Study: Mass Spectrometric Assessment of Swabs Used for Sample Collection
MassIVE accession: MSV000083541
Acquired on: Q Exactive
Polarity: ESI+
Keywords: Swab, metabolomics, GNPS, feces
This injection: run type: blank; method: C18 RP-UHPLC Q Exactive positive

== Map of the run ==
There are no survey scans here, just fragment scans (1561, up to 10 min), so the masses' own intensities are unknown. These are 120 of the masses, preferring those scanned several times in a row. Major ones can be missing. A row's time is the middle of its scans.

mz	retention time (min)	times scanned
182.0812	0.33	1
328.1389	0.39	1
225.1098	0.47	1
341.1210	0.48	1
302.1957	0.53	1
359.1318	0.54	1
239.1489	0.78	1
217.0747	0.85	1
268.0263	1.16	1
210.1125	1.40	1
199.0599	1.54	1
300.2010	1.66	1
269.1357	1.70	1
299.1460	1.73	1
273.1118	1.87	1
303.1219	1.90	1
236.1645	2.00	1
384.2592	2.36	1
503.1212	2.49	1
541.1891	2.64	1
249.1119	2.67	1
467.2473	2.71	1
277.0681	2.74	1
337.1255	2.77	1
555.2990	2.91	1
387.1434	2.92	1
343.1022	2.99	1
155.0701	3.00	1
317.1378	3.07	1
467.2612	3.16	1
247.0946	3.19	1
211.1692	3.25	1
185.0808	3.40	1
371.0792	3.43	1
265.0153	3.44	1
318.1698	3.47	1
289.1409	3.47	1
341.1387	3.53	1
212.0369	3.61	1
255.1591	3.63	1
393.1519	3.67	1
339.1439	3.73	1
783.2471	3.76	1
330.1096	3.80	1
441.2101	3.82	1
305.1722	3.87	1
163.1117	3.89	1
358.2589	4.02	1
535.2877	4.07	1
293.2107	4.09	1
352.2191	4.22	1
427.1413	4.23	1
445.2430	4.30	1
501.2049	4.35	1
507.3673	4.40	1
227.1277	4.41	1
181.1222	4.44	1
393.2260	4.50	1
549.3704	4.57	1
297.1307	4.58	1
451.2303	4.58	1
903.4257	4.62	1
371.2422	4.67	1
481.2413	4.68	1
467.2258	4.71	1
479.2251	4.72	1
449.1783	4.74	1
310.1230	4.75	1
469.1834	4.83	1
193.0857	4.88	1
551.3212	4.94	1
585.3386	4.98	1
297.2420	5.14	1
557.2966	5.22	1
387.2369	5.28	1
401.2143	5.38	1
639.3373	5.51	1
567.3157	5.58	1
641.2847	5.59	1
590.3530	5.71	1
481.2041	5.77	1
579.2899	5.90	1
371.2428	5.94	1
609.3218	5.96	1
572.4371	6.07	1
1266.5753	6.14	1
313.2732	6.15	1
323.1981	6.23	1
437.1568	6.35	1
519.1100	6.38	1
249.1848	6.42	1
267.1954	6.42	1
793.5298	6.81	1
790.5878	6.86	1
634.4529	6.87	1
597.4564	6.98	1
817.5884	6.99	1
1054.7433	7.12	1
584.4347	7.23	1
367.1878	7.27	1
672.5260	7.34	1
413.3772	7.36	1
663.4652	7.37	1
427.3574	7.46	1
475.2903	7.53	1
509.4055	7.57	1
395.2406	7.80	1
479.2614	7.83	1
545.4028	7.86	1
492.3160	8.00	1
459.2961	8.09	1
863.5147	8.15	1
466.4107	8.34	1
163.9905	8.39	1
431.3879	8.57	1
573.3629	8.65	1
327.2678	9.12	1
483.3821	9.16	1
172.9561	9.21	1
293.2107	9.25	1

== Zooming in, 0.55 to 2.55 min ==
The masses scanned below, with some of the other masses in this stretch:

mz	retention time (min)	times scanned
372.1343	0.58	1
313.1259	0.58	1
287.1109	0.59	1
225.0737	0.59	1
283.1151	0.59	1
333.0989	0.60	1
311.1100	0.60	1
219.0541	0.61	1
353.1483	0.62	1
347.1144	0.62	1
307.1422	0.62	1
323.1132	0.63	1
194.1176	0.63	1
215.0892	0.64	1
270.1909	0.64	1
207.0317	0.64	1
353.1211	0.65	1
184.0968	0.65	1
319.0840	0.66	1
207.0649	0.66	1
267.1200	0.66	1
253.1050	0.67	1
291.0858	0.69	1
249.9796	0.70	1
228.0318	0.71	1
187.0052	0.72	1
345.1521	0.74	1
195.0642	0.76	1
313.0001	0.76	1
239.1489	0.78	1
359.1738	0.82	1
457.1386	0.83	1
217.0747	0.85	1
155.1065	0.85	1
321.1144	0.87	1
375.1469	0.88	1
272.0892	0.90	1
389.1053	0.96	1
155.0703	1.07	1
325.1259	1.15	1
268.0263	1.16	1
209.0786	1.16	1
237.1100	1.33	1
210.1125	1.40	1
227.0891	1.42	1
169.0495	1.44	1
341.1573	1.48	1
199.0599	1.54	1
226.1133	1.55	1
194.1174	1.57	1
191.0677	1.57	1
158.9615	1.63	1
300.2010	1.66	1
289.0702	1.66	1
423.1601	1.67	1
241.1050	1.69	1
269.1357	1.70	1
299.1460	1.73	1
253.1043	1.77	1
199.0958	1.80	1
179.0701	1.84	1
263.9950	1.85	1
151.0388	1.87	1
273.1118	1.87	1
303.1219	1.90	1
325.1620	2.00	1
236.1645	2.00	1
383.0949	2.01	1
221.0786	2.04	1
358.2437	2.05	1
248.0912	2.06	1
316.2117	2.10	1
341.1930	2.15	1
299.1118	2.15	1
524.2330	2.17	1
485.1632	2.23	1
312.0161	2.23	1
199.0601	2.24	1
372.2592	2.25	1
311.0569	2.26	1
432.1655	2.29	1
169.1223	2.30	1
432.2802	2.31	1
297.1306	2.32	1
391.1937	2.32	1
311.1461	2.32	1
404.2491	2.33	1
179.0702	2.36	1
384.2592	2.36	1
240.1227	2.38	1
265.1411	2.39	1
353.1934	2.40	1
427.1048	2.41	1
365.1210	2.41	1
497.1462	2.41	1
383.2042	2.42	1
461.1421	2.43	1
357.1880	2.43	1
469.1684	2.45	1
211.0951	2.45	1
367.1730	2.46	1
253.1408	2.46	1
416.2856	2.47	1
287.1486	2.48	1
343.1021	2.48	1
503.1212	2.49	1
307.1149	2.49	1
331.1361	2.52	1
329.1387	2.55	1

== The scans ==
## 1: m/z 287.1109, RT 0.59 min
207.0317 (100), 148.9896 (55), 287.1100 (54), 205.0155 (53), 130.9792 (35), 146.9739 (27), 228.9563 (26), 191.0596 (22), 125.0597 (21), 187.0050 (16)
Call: Fragments with one fitting formula: 125.0597 C7H9O2+.

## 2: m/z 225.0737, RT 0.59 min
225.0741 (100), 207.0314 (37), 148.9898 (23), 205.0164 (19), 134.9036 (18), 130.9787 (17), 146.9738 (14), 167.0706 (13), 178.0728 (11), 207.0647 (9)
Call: Ion formula probably C9H14NaO5+. Another ion of the same compound would help confirm this.

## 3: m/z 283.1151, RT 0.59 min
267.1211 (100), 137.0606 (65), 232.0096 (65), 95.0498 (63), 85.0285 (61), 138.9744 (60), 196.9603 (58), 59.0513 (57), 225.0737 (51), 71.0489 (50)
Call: Ion formula probably C12H20NaO6+.

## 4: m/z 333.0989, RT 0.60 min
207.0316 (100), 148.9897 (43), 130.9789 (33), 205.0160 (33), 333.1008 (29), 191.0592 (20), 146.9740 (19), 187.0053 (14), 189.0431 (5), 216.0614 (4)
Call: Ion formula probably C13H18N4NaO3S+. Another ion of the same compound would help confirm this. Estimated probability 0.66.
Assigned peaks: 333.1008: precursor; 207.0316: C6H8N4NaOS+; 205.0160: C6H6N4NaOS+; 191.0592: C5H11N4O2S+; 187.0053: C6H4N4NaS+

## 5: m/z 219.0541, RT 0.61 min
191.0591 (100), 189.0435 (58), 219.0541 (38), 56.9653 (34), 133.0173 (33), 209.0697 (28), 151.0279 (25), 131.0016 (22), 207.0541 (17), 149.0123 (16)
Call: Probably not a sample metabolite as such: calcium adduct ion, CaC7H15O5+. Estimated probability 0.96.

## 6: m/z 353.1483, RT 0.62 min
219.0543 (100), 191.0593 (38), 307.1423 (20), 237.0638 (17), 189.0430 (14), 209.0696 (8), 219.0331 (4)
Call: Precursor loses CH2O2 to 307.1423. Ranked ion formulas (unconfirmed): C12H25N4O6S+, score 0.21.

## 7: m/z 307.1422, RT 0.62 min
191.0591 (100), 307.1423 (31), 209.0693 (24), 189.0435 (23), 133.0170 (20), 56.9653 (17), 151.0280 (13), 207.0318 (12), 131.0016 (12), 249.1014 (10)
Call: Probably not a sample metabolite as such: calcium adduct ion, CaC12H27O6+. Estimated probability 0.89.

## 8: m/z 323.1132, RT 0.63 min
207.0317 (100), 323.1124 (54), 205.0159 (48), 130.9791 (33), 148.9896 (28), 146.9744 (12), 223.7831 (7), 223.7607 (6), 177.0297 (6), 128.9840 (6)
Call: Likely siloxane background ion. Estimated probability 0.95.

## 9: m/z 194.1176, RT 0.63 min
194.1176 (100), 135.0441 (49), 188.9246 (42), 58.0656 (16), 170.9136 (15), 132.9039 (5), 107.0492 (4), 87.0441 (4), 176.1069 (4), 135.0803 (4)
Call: [M]+ of C11H16NO2; a weak lead is (4-carboxyphenyl)methyl-trimethylazanium, C[N+](C)(C)Cc1ccc(C(=O)O)cc1 or something close to it. Estimated probability 0.51.
Assigned peaks: 194.1176: precursor; 176.1069: C11H14NO+ (H2O lost); 135.0803: C9H11O+ (C2H5NO lost); 135.0441: C8H7O2+ (C3H9N lost); 107.0492: C7H7O+ (C4H9NO lost); 87.0441: C4H7O2+; 58.0656: C3H8N+
Ranked candidates for C11H16NO2 [M]+: (4-carboxyphenyl)methyl-trimethylazanium, C[N+](C)(C)Cc1ccc(C(=O)O)cc1, p=49%; (3-carboxyphenyl)methyl-trimethylazanium, C[N+](C)(C)Cc1cccc(C(=O)O)c1, p=3%; other, p=48%

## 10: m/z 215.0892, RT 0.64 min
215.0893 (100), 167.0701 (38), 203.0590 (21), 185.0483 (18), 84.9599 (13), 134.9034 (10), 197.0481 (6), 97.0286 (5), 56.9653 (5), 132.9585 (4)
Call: Ion formula probably C8H16NaO5+. This scan alone may not settle the call.

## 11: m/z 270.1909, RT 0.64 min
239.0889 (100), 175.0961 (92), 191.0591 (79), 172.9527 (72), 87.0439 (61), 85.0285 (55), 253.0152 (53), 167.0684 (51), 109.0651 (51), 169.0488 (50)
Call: Ion formula probably C12H24N5O2+. This scan alone may not settle the call.

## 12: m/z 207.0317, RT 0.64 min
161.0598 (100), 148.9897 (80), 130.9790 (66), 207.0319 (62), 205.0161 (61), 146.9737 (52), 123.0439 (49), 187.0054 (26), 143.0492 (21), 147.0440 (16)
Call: Probably not a sample metabolite as such: iron adduct ion, FeC6H15O4+. Estimated probability 0.92.

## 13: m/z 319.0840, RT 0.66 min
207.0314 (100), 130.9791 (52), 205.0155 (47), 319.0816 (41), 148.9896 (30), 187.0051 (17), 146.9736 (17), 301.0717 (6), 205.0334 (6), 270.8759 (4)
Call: Probably not a sample metabolite as such: iron adduct ion, FeC12H23O6+. Estimated probability 0.56.

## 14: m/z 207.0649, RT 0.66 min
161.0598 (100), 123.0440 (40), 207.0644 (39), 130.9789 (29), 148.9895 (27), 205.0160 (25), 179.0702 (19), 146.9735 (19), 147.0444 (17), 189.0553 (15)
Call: Likely formula C11H10O4 ([M+H]+, ion C11H11O4+). Estimated probability 0.75.
Assigned peaks: 207.0644: precursor; 189.0553: C11H9O3+ (H2O lost); 179.0702: C10H11O3+ (CO lost); 161.0598: C10H9O2+ (CH2O2 lost); 147.0444: C9H7O2+ (C2H4O2 lost); 123.0440: C7H7O2+ (C4H4O2 lost)

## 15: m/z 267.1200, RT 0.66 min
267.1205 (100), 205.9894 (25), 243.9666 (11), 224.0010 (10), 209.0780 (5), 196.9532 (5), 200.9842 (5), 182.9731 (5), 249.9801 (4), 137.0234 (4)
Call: Ion formula probably C12H20NaO5+. This scan alone may not settle the call.

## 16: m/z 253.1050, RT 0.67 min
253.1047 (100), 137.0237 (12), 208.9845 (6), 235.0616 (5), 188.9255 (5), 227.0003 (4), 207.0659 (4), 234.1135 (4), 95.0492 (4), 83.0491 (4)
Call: Fragments with one fitting formula: 95.0492 C6H7O+, 83.0491 C5H7O+.

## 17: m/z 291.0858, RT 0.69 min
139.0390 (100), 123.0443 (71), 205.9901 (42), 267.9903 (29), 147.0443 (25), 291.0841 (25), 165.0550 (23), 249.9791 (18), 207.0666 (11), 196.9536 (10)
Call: [M+H]+ of C15H14O6, probably epicatechin, Oc1cc(O)c2c(c1)OC(c1ccc(O)c(O)c1)C(O)C2. Estimated probability 0.75. Class: Flavonoids.
Assigned peaks: 291.0841: precursor; 165.0550: C9H9O3+; 147.0443: C9H7O2+; 139.0390: C7H7O3+; 123.0443: C7H7O2+
Ranked candidates for C15H14O6 [M+H]+: epicatechin, Oc1cc(O)c2c(c1)OC(c1ccc(O)c(O)c1)C(O)C2, p=75%; Oc1cc(O)c(CC2OC2c2ccc(O)c(O)c2)c(O)c1, p=3%; other, p=22%

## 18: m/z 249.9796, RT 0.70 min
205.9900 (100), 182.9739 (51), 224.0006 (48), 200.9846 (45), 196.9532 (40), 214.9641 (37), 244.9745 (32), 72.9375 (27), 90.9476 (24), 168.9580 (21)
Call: Likely inorganic or metal-containing ion. Estimated probability 0.80.

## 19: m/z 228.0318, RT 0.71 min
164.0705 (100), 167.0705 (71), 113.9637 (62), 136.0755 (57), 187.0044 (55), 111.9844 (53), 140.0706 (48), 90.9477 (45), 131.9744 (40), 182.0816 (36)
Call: Probably not a sample metabolite as such: iron adduct ion, FeC8H14NO3+. Estimated probability 0.81.

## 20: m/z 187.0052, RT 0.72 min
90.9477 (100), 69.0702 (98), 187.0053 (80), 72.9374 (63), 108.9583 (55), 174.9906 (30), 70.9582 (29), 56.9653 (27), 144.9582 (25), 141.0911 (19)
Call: Probably not a sample metabolite as such: iron adduct ion, FeC6H11O3+. Estimated probability 0.90.

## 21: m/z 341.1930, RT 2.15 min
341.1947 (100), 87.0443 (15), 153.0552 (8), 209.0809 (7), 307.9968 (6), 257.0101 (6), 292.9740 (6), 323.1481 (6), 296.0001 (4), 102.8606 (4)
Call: Fragments with one fitting formula: 87.0443 C4H7O2+.

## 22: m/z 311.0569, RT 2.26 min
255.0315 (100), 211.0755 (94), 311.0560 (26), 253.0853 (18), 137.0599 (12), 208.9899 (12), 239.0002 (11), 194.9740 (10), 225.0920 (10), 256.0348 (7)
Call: Ranked ion formulas (unconfirmed): C14H15O6S+, score 0.23.

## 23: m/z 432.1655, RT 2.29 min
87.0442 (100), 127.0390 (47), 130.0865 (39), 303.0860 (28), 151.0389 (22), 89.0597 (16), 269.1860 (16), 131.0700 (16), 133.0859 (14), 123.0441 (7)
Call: Fragments with one fitting formula: 133.0859 C6H13O3+, 130.0865 C6H12NO2+, 127.0390 C6H7O3+, 123.0441 C7H7O2+, 89.0597 C4H9O2+, 87.0442 C4H7O2+.

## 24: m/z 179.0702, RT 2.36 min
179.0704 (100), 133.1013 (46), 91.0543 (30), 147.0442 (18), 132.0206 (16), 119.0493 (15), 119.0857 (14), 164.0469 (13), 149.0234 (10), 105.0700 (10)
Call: Ion formula C10H11O3+; adduct and structure open. Estimated probability 1.00.
Assigned peaks: 179.0704: precursor; 164.0469: C9H8O3+•; 149.0234: C8H5O3+ (C2H6 lost); 147.0442: C9H7O2+ (CH4O lost); 119.0493: C8H7O+ (C2H4O2 lost); 105.0700: C8H9+ (C2H2O3 lost); 91.0543: C7H7+ (C3H4O3 lost)

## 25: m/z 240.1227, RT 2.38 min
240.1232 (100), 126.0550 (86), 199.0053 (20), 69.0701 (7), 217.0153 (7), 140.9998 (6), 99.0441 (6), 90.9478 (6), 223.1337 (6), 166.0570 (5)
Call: Likely formula C12H17NO4 ([M+H]+, ion C12H18NO4+). This scan alone may not settle the call. Estimated probability 0.76.
Assigned peaks: 240.1232: precursor; 126.0550: C6H8NO2+; 99.0441: C5H7O2+; 69.0701: C5H9+

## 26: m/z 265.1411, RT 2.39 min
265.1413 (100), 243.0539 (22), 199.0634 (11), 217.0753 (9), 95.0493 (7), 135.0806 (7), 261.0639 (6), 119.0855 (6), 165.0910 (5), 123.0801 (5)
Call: Likely formula C13H22O4 ([M+Na]+, ion C13H22NaO4+). Another ion of the same compound would help confirm this. Estimated probability 0.85.
Assigned peaks: 265.1413: precursor; 165.0910: C10H13O2+; 135.0806: C9H11O+; 123.0801: C8H11O+; 119.0855: C9H11+; 95.0493: C6H7O+

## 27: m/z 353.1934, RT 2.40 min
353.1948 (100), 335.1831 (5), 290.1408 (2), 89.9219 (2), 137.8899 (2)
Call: Ion formula probably C17H30NaO6+. This scan alone may not settle the call.

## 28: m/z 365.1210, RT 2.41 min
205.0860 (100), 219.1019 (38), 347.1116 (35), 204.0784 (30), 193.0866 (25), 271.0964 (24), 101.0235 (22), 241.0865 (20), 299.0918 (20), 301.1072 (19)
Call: Probably not a sample metabolite as such: calcium adduct ion, CaC12H25N2O8+. Estimated probability 0.56.

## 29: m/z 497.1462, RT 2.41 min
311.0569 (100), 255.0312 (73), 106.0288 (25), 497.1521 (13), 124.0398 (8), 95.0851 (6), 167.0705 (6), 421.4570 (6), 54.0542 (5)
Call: Fragments with one fitting formula: 124.0398 C6H6NO2+, 95.0851 C7H11+.

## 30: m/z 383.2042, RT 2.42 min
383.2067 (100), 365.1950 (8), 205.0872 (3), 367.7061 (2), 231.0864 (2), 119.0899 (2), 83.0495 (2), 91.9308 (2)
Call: Precursor loses H2O to 365.1950. Fragments with one fitting formula: 83.0495 C5H7O+. Ranked ion formulas (unconfirmed): C14H32N4O6P+, score 0.10.

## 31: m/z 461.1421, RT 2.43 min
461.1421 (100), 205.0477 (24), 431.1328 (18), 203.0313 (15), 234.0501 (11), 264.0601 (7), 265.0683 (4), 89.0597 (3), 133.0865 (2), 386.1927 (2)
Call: Likely formula C21H26O10 ([M+Na]+, ion C21H26NaO10+). Estimated probability 0.87.
Assigned peaks: 461.1421: precursor; 431.1328: C20H24NaO9+ (CH2O lost); 265.0683: C11H14NaO6+; 264.0601: C11H13NaO6+•; 234.0501: C10H11NaO5+•; 205.0477: C9H10NaO4+; 203.0313: C9H8NaO4+; 133.0865: C6H13O3+; 89.0597: C4H9O2+
Ranked candidates for C21H26O10 [M+Na]+: COc1cc(C(O)C(CO)Oc2c(OC)cc(C(=O)C(O)CO)cc2OC)ccc1O (in silico), p=16%; other, p=84%

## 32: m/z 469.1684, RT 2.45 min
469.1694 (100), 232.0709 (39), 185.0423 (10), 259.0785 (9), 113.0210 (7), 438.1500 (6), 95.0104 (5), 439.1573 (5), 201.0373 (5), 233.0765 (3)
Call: [M+Na]+ of C20H30O11; a weak lead is COc1cc(C=CCO)cc(OC)c1OC(CO)COC1OC(CO)C(O)C(O)C1O or something close to it. Estimated probability 0.64. Class: Organooxygen compounds.
Assigned peaks: 469.1694: precursor; 439.1573: C19H28NaO10+ (CH2O lost); 438.1500: C19H27NaO10+•; 259.0785: C9H16NaO7+; 232.0709: C11H13NaO4+•; 201.0373: C6H10NaO6+; 185.0423: C6H10NaO5+; 113.0210: C3H6NaO3+; 95.0104: C3H4NaO2+

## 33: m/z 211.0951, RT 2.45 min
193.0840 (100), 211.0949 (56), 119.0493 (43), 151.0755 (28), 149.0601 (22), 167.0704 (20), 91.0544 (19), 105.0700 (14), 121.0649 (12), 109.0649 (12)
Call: Precursor loses H2O to 193.0840. Fragments with one fitting formula: 121.0649 C8H9O+, 109.0649 C7H9O+, 105.0700 C8H9+, 91.0544 C7H7+.

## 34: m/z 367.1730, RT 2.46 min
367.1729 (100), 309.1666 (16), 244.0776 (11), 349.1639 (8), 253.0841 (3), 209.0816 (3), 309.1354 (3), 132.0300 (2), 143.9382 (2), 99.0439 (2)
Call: Ion formula probably C17H28NaO7+. Estimated probability 0.79.
Assigned peaks: 367.1729: precursor; 349.1639: C17H26NaO6+ (H2O lost); 309.1666: C15H26NaO5+ (C2H2O2 lost); 209.0816: C11H13O4+; 99.0439: C5H7O2+

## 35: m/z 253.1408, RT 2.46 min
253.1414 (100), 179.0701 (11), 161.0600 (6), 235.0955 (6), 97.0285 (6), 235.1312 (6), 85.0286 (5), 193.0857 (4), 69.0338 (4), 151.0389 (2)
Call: Precursor loses H2O to 235.1312. Fragments with one fitting formula: 85.0286 C4H5O2+, 69.0338 C4H5O+.

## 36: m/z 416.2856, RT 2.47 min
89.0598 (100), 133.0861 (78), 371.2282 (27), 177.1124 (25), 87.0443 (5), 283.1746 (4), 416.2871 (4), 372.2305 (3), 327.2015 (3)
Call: Likely formula C18H38O9 ([M+NH4]+, ion C18H42NO9+). Estimated probability 0.84. Class: Organooxygen compounds.
Assigned peaks: 416.2871: precursor; 371.2282: C16H35O9+ (C2H7N lost); 177.1124: C8H17O4+; 133.0861: C6H13O3+; 89.0598: C4H9O2+; 87.0443: C4H7O2+
Ranked candidates for C18H38O9 [M+NH4]+: 3,6,9,12,15,18,21,24-octaoxahexacosan-1-ol, CCOCCOCCOCCOCCOCCOCCOCCOCCO, p=41%; other, p=59%

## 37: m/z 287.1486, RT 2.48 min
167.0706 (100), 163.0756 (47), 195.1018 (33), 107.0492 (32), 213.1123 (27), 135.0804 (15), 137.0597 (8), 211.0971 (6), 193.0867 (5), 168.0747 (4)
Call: [M+H]+ of C14H22O6; best candidate, uncertain: COc1cc(CCCO)cc(OC)c1OC(CO)CO. Estimated probability 0.67.
Assigned peaks: 213.1123: C11H17O4+ (C3H6O2 lost); 211.0971: C11H15O4+ (C3H8O2 lost); 195.1018: C11H15O3+ (C3H8O3 lost); 193.0867: C11H13O3+; 167.0706: C9H11O3+; 137.0597: C8H9O2+; 135.0804: C9H11O+; 107.0492: C7H7O+
Ranked candidates for C14H22O6 [M+H]+: COc1cc(CCCO)cc(OC)c1OC(CO)CO, p=67%; other, p=33%

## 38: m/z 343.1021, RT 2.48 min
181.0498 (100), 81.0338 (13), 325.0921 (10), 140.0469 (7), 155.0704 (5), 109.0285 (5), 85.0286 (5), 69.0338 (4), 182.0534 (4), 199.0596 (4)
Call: [M+H-H2O]+ of C15H20O10; a weak lead is COc1cc(C(=O)OCC2OC(O)C(O)C(O)C2O)cc(OC)c1O or something close to it. Estimated probability 0.52. Class: Tannins.
Assigned peaks: 325.0921: C15H17O8+ (H2O lost); 181.0498: C9H9O4+; 155.0704: C8H11O3+; 109.0285: C6H5O2+; 85.0286: C4H5O2+; 81.0338: C5H5O+; 69.0338: C4H5O+
Ranked candidates for C15H20O10 [M+H-H2O]+: COc1cc(C(=O)OCC2OC(O)C(O)C(O)C2O)cc(OC)c1O, p=41%; Benzoic acid + 1O, 2MeO, O-Hex, COc1cc(C(=O)OC2OC(CO)C(O)C(O)C2O)cc(OC)c1O, p=5%; other, p=54%

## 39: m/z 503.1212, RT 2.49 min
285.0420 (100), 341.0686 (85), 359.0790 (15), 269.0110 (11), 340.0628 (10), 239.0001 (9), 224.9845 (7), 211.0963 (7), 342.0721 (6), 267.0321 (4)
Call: Precursor loses C6H10O5 to 341.0686. Ranked ion formulas (unconfirmed): C21H27O12S+, score 0.56. The first would be C21H26O12S as [M+H]+. Under C21H27O12S+: peaks explained: 359.0790 C15H19O8S+, 341.0686 C15H17O7S+, 285.0420 C12H13O6S+, 269.0110 C11H9O6S+, 239.0001 C10H7O5S+, 224.9845 C9H5O5S+, 211.0963 C11H15O4+.

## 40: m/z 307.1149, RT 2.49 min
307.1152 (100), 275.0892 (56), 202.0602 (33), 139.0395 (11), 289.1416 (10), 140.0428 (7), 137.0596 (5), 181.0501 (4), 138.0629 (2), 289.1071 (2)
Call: Likely formula C14H20O6 ([M+Na]+, ion C14H20NaO6+). Estimated probability 0.78.
Assigned peaks: 307.1152: precursor; 275.0892: C13H16NaO5+ (CH4O lost); 202.0602: C10H11NaO3+•; 181.0501: C9H9O4+; 139.0395: C7H7O3+; 137.0596: C8H9O2+

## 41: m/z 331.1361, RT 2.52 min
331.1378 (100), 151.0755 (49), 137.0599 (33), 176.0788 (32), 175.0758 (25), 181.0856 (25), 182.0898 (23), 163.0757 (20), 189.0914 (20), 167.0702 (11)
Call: Not annotated.

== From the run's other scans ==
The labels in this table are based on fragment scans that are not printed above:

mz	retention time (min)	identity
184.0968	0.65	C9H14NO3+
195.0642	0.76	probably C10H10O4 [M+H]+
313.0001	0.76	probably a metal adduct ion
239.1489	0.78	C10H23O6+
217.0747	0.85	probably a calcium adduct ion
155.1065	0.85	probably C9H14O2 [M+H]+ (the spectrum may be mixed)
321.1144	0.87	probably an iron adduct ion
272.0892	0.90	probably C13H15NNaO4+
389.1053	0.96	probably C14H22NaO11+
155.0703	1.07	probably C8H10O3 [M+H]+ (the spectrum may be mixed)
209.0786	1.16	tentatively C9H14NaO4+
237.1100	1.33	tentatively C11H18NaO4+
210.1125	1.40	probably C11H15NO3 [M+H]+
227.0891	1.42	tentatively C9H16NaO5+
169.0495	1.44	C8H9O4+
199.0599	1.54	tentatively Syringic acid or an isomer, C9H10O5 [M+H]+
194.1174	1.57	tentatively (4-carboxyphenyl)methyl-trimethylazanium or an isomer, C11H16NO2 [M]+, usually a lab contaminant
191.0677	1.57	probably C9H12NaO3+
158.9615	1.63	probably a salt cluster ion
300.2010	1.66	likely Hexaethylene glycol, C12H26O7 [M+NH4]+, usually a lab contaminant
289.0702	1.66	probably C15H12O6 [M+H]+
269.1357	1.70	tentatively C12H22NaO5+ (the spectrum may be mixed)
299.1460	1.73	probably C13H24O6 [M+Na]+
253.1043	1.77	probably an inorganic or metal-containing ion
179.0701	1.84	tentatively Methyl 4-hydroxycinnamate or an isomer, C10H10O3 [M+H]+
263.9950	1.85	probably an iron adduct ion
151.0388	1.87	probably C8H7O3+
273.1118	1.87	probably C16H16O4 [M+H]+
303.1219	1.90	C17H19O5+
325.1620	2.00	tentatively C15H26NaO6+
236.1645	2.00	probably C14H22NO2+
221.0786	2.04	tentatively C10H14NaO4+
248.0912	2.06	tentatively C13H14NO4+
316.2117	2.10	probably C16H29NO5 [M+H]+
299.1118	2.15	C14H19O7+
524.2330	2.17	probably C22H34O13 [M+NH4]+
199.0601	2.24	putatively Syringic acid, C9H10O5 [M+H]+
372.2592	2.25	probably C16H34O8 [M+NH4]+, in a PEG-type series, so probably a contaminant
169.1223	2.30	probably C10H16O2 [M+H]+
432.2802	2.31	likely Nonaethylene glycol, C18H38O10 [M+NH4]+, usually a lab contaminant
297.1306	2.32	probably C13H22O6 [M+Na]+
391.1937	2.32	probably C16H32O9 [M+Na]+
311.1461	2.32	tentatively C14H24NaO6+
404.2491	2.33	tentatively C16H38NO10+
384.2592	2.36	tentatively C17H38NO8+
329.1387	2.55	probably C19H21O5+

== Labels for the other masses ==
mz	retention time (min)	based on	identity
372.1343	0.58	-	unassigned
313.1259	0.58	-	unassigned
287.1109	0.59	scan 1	unassigned
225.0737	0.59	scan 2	tentatively C9H14NaO5+
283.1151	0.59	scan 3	tentatively C12H20NaO6+
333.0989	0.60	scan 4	tentatively C13H18N4NaO3S+
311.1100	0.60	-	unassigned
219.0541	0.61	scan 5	probably a calcium adduct ion
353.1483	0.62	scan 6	unassigned
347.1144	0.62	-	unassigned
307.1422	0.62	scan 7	probably a calcium adduct ion
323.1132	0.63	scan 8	probably a siloxane background ion
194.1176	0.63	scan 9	tentatively (4-carboxyphenyl)methyl-trimethylazanium or an isomer, C11H16NO2 [M]+, usually a lab contaminant
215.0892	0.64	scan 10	tentatively C8H16NaO5+
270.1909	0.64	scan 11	tentatively C12H24N5O2+
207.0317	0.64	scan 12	probably an iron adduct ion
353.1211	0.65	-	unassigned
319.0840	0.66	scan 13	probably an iron adduct ion
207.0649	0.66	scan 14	probably C11H10O4 [M+H]+
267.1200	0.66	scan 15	tentatively C12H20NaO5+
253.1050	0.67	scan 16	unassigned
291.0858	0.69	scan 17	likely epicatechin, C15H14O6 [M+H]+
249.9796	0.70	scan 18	probably an inorganic or metal-containing ion
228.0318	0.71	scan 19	probably an iron adduct ion
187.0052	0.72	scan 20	probably an iron adduct ion
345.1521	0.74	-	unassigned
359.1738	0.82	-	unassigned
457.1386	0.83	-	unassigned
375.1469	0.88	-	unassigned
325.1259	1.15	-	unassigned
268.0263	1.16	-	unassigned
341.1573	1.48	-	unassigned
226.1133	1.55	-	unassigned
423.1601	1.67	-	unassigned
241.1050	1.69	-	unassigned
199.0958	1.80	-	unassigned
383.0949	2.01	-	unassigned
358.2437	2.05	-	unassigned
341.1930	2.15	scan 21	unassigned
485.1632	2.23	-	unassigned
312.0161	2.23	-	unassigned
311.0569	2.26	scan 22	unassigned
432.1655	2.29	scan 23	unassigned
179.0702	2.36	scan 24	C10H11O3+
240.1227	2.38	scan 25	probably C12H17NO4 [M+H]+
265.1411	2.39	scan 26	probably C13H22O4 [M+Na]+
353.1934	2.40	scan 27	tentatively C17H30NaO6+
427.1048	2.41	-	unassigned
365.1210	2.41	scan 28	probably a calcium adduct ion
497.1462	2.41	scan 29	unassigned
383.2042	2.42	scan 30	unassigned
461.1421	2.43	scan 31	probably C21H26O10 [M+Na]+
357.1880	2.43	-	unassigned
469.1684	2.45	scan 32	tentatively COc1cc(C=CCO)cc(OC)c1OC(CO)COC1OC(CO)C(O)C(O)C1O or an isomer, C20H30O11 [M+Na]+
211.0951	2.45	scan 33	unassigned
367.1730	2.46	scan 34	tentatively C17H28NaO7+
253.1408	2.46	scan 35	unassigned
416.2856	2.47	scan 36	probably C18H38O9 [M+NH4]+, in a PEG-type series, so probably a contaminant
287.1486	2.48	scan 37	tentatively COc1cc(CCCO)cc(OC)c1OC(CO)CO, C14H22O6 [M+H]+
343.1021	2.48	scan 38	tentatively COc1cc(C(=O)OCC2OC(O)C(O)C(O)C2O)cc(OC)c1O or an isomer, C15H20O10 [M+H-H2O]+
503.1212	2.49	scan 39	unassigned
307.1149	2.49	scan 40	probably C14H20O6 [M+Na]+
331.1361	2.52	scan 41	unassigned